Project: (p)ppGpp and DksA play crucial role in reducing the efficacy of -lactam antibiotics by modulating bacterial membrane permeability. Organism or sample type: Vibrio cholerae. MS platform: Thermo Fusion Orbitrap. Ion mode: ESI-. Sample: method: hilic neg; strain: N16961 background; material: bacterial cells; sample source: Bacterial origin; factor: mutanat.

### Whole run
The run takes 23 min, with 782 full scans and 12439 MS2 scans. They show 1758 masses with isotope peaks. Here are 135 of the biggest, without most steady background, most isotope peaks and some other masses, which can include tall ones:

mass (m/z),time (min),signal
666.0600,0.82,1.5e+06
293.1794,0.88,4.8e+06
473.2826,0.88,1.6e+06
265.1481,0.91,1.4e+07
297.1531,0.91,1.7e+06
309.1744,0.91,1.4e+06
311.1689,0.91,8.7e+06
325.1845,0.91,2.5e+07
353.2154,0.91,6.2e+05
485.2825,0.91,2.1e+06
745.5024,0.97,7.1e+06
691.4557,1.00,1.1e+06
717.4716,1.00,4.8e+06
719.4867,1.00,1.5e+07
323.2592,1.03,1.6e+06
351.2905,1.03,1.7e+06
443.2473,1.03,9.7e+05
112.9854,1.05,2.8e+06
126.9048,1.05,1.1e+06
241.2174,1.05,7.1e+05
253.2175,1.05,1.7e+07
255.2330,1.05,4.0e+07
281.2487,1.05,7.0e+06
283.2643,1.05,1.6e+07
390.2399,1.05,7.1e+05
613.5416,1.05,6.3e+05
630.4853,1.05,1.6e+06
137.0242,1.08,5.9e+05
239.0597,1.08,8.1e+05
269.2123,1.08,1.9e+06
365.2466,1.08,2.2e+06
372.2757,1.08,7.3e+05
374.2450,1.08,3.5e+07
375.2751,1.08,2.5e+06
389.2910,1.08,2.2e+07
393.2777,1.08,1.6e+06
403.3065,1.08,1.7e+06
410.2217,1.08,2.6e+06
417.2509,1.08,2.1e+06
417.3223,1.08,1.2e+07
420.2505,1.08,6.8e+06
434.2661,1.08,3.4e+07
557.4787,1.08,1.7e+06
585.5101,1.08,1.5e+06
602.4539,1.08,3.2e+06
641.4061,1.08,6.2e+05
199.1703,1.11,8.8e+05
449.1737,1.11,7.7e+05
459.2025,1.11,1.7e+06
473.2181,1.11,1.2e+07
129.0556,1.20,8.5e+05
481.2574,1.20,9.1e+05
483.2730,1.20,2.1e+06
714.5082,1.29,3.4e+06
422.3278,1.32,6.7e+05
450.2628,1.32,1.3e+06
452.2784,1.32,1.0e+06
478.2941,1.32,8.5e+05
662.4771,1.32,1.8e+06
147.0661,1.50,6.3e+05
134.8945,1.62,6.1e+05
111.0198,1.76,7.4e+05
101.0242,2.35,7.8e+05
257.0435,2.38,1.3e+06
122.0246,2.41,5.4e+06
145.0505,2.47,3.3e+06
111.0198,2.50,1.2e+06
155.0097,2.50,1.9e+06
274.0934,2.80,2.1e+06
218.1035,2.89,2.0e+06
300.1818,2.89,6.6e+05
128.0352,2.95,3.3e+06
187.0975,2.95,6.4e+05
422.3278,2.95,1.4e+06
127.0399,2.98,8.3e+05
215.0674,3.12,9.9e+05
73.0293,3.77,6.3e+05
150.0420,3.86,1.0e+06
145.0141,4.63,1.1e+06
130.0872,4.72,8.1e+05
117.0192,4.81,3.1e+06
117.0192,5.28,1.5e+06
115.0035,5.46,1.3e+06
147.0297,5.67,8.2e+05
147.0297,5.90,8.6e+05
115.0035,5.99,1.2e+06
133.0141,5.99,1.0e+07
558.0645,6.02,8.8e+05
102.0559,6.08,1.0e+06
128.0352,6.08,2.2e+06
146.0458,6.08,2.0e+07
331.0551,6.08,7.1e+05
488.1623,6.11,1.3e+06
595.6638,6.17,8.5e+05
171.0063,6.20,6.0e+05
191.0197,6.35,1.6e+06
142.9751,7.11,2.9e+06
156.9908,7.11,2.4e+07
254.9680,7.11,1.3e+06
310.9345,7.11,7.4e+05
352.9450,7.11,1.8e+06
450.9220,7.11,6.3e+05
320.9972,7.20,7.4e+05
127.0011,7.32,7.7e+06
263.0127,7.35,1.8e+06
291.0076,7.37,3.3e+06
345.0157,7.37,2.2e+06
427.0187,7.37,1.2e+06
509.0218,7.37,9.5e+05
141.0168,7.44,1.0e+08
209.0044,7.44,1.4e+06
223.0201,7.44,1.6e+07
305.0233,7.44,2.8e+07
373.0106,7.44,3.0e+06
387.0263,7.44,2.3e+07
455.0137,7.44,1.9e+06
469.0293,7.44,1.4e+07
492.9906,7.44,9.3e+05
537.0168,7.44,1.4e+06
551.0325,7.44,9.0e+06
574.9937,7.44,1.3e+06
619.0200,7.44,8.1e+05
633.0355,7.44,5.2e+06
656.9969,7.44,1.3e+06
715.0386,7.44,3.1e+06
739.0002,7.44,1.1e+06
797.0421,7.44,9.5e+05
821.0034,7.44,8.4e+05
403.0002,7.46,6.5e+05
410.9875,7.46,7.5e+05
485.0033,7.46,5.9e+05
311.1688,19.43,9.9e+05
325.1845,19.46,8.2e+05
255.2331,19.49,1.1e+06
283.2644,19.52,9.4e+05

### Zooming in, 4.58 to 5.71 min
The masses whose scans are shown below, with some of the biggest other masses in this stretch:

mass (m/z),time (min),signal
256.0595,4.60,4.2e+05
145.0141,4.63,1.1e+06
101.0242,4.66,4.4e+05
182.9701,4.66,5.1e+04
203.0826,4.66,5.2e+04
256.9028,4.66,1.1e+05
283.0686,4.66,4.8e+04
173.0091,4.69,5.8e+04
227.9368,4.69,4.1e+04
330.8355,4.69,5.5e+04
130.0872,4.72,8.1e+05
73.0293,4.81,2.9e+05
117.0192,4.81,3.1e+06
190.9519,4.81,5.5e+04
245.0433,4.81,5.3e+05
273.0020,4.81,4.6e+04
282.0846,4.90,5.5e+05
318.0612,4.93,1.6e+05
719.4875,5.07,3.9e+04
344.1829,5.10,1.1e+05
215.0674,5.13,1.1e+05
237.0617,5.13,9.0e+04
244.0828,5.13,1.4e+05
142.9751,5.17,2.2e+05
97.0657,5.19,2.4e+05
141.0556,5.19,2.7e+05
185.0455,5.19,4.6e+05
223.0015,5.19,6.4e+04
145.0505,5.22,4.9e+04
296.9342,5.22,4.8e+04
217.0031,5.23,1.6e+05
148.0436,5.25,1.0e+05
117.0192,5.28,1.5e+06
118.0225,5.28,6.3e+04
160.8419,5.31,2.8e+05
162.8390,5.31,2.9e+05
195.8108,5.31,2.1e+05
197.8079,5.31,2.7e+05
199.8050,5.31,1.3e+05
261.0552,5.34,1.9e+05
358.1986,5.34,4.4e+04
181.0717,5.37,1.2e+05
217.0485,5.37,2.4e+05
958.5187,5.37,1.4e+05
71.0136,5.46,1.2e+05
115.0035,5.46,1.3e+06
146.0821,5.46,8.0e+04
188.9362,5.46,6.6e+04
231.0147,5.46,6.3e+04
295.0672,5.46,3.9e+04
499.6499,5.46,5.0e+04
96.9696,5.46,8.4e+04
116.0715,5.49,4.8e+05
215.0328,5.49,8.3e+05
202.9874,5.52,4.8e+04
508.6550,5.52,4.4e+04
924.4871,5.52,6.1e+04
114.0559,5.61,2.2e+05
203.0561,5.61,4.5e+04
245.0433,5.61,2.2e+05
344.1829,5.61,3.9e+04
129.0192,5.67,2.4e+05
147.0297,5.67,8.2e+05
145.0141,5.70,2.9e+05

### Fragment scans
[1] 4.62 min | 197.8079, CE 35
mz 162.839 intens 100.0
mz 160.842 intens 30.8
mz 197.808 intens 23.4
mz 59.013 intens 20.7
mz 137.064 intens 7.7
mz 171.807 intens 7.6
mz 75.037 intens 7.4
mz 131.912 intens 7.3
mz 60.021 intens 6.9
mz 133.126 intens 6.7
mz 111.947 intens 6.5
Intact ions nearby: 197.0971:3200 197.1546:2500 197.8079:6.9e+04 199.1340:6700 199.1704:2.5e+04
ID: Likely inorganic or metal-containing ion. Confidence 0.80.

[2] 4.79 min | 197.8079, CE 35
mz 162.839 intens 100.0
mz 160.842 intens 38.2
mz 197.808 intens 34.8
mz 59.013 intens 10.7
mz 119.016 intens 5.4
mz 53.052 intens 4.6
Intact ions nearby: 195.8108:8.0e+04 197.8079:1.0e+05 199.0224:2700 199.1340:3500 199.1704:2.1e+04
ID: Likely inorganic or metal-containing ion. Confidence 0.80.

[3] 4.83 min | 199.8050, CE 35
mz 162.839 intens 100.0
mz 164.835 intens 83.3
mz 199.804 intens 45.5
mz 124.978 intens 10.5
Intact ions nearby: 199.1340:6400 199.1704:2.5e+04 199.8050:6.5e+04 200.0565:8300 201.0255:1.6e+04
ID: Likely inorganic or metal-containing ion. A better scan would help confirm this. Confidence 0.78.

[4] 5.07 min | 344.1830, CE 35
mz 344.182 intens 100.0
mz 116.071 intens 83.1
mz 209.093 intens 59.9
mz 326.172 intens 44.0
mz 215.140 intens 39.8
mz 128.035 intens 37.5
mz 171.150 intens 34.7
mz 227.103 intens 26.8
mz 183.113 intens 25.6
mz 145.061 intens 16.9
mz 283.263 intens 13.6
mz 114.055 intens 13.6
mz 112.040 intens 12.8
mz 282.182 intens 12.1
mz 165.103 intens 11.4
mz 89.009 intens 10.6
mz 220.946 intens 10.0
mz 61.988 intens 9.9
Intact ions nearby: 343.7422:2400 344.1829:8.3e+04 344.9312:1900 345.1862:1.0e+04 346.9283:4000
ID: The ion is C15H26N3O6-. Confidence 1.00. Class: Carboxylic acids and derivatives.

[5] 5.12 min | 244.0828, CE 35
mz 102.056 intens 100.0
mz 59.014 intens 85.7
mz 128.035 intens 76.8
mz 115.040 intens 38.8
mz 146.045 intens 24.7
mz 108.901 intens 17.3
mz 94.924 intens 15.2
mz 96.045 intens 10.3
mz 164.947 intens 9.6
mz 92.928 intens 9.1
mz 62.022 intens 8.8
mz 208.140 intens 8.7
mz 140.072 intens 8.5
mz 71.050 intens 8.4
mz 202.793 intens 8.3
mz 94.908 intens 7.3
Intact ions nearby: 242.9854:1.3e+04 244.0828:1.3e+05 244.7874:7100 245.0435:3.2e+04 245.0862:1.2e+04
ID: The ion is C10H14NO6-. Confidence 1.00. Class: Carboxylic acids and derivatives.

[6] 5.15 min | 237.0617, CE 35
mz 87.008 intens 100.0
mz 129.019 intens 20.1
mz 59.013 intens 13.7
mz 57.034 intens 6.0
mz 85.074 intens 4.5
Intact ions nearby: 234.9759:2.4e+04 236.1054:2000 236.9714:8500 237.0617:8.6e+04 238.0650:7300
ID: The ion is C8H13O8-. Confidence 0.99.
Ranked candidates for C8H14O8 [M-H]-: 3-Deoxy-manno-oct-2-ulosonic acid, O=C(O)C1(O)CC(O)C(O)C(C(O)CO)O1: 0.31 | O=C(O)C(=O)CC(O)C(O)C(O)C(O)CO: 0.25 | something else: 0.44

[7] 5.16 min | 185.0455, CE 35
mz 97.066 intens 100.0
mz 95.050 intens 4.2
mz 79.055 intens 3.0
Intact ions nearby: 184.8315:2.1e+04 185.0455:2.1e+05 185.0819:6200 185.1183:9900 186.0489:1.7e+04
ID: Ion C8H9O5-, likely [M-H]- of C8H10O5; structure open. Confidence 0.97.
Ranked candidates for C8H10O5 [M-H]-: 3-(2-hydroxy-4-methyl-5-oxo-2H-furan-3-yl)propanoic acid, CC1=C(CCC(=O)O)C(O)OC1=O: 0.10 | something else: 0.90

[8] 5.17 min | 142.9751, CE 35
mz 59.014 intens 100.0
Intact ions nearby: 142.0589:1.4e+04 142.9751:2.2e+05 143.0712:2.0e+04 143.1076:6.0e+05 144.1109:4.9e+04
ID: Tentative composition C2H4ClO5-. This ion alone may not settle the call. Confidence 0.83. The spectrum may be mixed.

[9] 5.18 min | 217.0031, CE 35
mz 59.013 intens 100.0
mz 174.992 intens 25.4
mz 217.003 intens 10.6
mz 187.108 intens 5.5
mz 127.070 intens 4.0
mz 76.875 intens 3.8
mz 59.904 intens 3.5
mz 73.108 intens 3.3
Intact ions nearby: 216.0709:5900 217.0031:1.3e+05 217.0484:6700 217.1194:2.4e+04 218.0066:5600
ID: Neutral losses: C2H2O to 174.992. Formula candidates: C4H11O6P2- 0.11. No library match.

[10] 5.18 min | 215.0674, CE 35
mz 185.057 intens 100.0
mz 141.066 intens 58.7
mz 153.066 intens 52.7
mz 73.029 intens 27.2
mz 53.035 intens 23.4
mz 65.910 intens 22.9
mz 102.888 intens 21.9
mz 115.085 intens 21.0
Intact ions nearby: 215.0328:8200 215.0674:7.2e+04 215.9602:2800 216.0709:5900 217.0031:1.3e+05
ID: Ion C8H11N2O5-, likely [M-H]- of C8H12N2O5; structure open. Confidence 0.81. Class: Carboxylic acids and derivatives.
Ranked candidates for C8H12N2O5 [M-H]-: O=C1CCC(C(=O)NC(CO)C(=O)O)N1: 0.13 | something else: 0.87

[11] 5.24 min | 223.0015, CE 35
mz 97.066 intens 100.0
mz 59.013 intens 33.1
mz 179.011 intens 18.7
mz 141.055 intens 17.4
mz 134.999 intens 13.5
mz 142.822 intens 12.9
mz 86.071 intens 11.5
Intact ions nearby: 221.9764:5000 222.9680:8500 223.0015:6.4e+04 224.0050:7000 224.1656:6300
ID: Neutral losses: CO2 to 179.011. No confident formula. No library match.

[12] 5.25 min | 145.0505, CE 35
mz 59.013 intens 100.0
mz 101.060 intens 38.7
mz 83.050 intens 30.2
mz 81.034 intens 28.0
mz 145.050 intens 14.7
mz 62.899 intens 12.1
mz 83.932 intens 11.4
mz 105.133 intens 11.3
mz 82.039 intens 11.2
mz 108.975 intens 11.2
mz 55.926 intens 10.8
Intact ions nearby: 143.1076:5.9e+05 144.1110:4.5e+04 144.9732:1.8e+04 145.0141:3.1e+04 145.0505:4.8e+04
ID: The ion is C6H9O4-. Confidence 1.00.

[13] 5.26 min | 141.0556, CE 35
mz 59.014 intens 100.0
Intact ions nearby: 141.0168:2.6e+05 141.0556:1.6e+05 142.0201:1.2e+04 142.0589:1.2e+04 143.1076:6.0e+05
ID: Ion C7H9O3-, likely [M-H]- of C7H10O3; structure open. Confidence 0.75. The spectrum may be mixed.
Ranked candidates for C7H10O3 [M-H]-: 2-(3-oxocyclopentyl)acetic acid, O=C(O)CC1CCC(=O)C1: 0.23 | something else: 0.77

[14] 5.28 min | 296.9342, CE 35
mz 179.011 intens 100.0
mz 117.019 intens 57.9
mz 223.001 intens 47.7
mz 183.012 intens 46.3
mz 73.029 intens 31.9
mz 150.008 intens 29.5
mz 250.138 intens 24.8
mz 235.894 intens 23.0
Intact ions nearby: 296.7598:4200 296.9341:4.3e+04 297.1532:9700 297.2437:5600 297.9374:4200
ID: No confident formula. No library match.

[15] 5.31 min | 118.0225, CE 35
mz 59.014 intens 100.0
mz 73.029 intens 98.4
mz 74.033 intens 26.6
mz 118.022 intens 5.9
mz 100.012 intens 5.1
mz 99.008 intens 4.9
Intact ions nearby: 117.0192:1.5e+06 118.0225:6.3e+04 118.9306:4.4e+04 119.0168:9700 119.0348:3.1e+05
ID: Tentatively Succinic acid, O=C(O)CCC(=O)O (C4H6O4, [M-H]-). What was isolated is the M+1 isotope of that ion. Confidence 0.65.

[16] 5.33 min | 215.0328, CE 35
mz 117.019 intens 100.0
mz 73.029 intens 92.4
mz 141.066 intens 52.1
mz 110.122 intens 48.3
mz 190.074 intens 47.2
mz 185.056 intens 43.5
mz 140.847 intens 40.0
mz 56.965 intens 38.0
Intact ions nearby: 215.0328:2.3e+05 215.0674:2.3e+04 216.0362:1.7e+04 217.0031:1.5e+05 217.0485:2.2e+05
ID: Tentative composition C5H12O7P-. Much of the strong signal is not assigned to this ion.

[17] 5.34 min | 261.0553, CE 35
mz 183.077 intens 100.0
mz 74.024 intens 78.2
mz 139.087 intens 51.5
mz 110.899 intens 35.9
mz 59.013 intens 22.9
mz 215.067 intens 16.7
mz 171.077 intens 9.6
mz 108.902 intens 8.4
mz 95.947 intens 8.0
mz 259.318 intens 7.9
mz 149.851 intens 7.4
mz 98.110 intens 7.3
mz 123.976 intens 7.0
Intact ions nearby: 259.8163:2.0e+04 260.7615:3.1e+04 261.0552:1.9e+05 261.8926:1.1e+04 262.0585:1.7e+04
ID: Ion C9H13N2O5S-, likely [M-H]- of C9H14N2O5S; structure open. Confidence 0.98. Class: Carboxylic acids and derivatives.
Ranked candidates for C9H14N2O5S [M-H]-: O=C(O)CNC(=O)C1CCSCC(C(=O)O)N1 (in silico): 0.13 | O=C(O)C(CS)NC(=O)C1CCCN1C(=O)O (in silico): 0.04 | something else: 0.83

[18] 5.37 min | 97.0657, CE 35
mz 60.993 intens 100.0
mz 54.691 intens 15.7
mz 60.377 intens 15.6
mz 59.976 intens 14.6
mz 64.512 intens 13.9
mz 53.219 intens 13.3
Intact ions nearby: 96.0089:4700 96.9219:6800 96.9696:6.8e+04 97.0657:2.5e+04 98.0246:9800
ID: This mass peaks at the same time as that of scan 7, whose fragments include this mass, so it may be a piece broken off in the ion source. Going by this scan only: Tentative composition C6H9O-. May be an in-source fragment. Much of the strong signal is not assigned to this ion. The spectrum may be mixed.

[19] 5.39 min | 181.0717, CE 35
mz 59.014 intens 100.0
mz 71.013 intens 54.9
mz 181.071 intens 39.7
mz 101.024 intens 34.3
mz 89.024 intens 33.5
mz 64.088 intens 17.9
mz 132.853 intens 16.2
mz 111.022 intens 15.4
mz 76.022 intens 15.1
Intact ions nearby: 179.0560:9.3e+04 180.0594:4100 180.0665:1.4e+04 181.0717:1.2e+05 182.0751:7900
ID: The ion is C6H13O6-. Confidence 1.00. Class: Organooxygen compounds.

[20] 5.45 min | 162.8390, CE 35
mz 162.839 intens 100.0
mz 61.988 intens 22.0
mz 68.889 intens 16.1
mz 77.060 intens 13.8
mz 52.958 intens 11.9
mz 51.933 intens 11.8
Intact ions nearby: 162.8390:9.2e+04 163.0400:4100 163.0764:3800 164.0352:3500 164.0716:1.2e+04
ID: Likely inorganic or metal-containing ion. Confidence 0.65.

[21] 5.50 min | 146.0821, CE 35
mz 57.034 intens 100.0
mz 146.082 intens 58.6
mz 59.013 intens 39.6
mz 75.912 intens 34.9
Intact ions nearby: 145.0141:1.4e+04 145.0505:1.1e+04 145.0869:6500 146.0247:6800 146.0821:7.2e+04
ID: Ion C6H12NO3-, likely [M-H]- of C6H13NO3; structure open. Confidence 0.88.

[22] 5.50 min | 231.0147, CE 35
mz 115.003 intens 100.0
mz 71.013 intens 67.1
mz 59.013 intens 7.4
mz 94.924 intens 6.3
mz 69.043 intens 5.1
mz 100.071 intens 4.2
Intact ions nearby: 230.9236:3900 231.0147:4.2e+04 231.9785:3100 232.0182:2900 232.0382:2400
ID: The ion is C8H7O8-. Confidence 0.97.

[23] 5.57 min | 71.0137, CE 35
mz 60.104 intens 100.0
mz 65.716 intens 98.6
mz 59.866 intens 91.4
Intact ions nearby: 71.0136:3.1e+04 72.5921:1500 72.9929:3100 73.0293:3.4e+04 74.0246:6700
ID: Elutes with scan 22, which has this ion among its fragments, so it may be a piece broken off in the ion source. Without that clue: The ion is C3H3O2-. May be an in-source fragment. Much of the strong signal is not assigned to this ion.

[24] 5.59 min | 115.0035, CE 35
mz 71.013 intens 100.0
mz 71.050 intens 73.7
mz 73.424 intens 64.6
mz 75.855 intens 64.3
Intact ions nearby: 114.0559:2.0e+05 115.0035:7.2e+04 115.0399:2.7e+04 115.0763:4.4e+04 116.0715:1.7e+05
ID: Neutral losses: CO2 to 71.013. Ion C4H3O4-, likely [M-H]- of C4H4O4; structure open. The spectrum may be mixed.

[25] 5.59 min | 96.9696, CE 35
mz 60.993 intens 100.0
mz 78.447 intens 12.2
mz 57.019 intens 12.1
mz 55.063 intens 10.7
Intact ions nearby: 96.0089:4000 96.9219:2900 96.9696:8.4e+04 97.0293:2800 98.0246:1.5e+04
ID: Neutral losses: HCl to 60.993. Ion CH2ClO3-, likely [M-H]- of CH3ClO3; structure open. A better scan would help confirm this. Confidence 0.78.
Ranked candidates: chloromethanetriol, OC(O)(O)Cl as [M-H]-: 0.25 | Carbonic acid, O=C(O)O as [M+Cl]-: 0.12 | something else: 0.63

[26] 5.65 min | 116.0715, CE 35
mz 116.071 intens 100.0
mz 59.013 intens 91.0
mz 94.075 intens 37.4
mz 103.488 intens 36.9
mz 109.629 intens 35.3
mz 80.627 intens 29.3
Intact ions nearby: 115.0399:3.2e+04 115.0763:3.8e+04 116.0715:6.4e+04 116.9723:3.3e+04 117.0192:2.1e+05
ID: The ion is C5H10NO2-. A better scan would help confirm this.

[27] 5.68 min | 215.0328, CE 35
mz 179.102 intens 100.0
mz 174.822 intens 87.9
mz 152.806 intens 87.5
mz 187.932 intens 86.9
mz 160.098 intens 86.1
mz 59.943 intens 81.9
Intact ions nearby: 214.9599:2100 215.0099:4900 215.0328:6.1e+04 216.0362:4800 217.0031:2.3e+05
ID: Tentative composition C5H12O7P-. Much of the strong signal is not assigned to this ion.

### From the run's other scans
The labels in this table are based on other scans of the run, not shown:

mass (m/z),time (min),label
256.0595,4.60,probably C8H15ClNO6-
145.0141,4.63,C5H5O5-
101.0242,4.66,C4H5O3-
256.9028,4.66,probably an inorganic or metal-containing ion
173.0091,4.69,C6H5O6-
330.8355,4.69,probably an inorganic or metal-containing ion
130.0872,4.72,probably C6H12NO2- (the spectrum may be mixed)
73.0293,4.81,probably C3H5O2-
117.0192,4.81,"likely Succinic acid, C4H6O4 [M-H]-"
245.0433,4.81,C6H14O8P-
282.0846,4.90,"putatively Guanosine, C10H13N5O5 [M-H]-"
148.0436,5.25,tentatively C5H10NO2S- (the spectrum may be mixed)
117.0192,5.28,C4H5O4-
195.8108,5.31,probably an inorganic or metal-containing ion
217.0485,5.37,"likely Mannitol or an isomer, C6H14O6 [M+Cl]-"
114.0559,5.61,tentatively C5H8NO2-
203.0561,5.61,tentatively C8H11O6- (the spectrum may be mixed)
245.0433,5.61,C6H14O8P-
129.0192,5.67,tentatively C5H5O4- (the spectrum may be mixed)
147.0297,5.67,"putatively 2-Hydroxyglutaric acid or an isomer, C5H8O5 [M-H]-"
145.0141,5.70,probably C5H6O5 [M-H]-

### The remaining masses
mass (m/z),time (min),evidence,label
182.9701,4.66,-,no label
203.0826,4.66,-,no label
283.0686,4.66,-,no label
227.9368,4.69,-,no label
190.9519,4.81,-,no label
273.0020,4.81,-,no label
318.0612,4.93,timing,probably [M+Cl]- of the molecule that gives 282.0846 (putatively Guanosine)
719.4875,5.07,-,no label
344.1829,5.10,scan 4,C15H26N3O6-
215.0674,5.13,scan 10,probably C8H12N2O5 [M-H]-
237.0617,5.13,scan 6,C8H13O8-
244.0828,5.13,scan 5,C10H14NO6-
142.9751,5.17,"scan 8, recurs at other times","tentatively C2H4ClO5- (the spectrum may be mixed) (perhaps background, or a peak's tail)"
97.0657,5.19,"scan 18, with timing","C6H9O-, probably an in-source fragment of the molecule that gives 185.0455 (C8H10O5)"
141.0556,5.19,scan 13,probably C7H10O3 [M-H]- (the spectrum may be mixed)
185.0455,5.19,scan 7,probably C8H10O5 [M-H]-
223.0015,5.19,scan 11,no label
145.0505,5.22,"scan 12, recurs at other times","C6H9O4- (perhaps background, or a peak's tail)"
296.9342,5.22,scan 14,no label
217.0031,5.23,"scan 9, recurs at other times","no label (perhaps background, or a peak's tail)"
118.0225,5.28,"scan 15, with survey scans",probably an isotope peak of 117.0192
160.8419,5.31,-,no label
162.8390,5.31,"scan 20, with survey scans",probably an isotope peak of 160.8419
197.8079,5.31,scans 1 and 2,probably an inorganic or metal-containing ion
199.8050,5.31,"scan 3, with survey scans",probably an isotope peak of 197.8079
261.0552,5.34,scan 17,probably C9H14N2O5S [M-H]-
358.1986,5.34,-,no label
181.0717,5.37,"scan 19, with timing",probably [M-H]- of the molecule that gives 217.0485 (likely Mannitol or an isomer)
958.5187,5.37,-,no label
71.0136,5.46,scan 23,probably C3H3O2- (the spectrum may be mixed)
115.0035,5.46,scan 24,probably C4H4O4 [M-H]- (the spectrum may be mixed)
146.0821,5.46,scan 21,probably C6H13NO3 [M-H]-
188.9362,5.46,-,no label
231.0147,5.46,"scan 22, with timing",probably [2M-H]- of the molecule that gives 115.0035 (C4H4O4)
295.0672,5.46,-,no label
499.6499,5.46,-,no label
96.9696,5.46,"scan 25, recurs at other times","probably CH3ClO3 [M-H]- (perhaps background, or a peak's tail)"
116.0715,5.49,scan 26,probably C5H10NO2-
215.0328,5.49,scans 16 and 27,tentatively C5H12O7P- (the spectrum may be mixed)
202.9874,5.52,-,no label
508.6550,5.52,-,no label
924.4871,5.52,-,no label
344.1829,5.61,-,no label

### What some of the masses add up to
- At 4.90 min, 2 masses probably come from one molecule, putatively Guanosine (C10H13N5O5): 282.0846 [M-H]- and 318.0612 [M+Cl]-.
- At 5.19 min, 2 masses probably come from one molecule, C8H10O5: 185.0455 [M-H]- and 97.0657 fragment.
- At 5.37 min, 2 masses probably come from one molecule, likely Mannitol or an isomer (C6H14O6): 217.0485 [M+Cl]- and 181.0717 [M-H]-.
- At 5.46 min, 2 masses probably come from one molecule, C4H4O4: 115.0035 [M-H]- and 231.0147 [2M-H]-.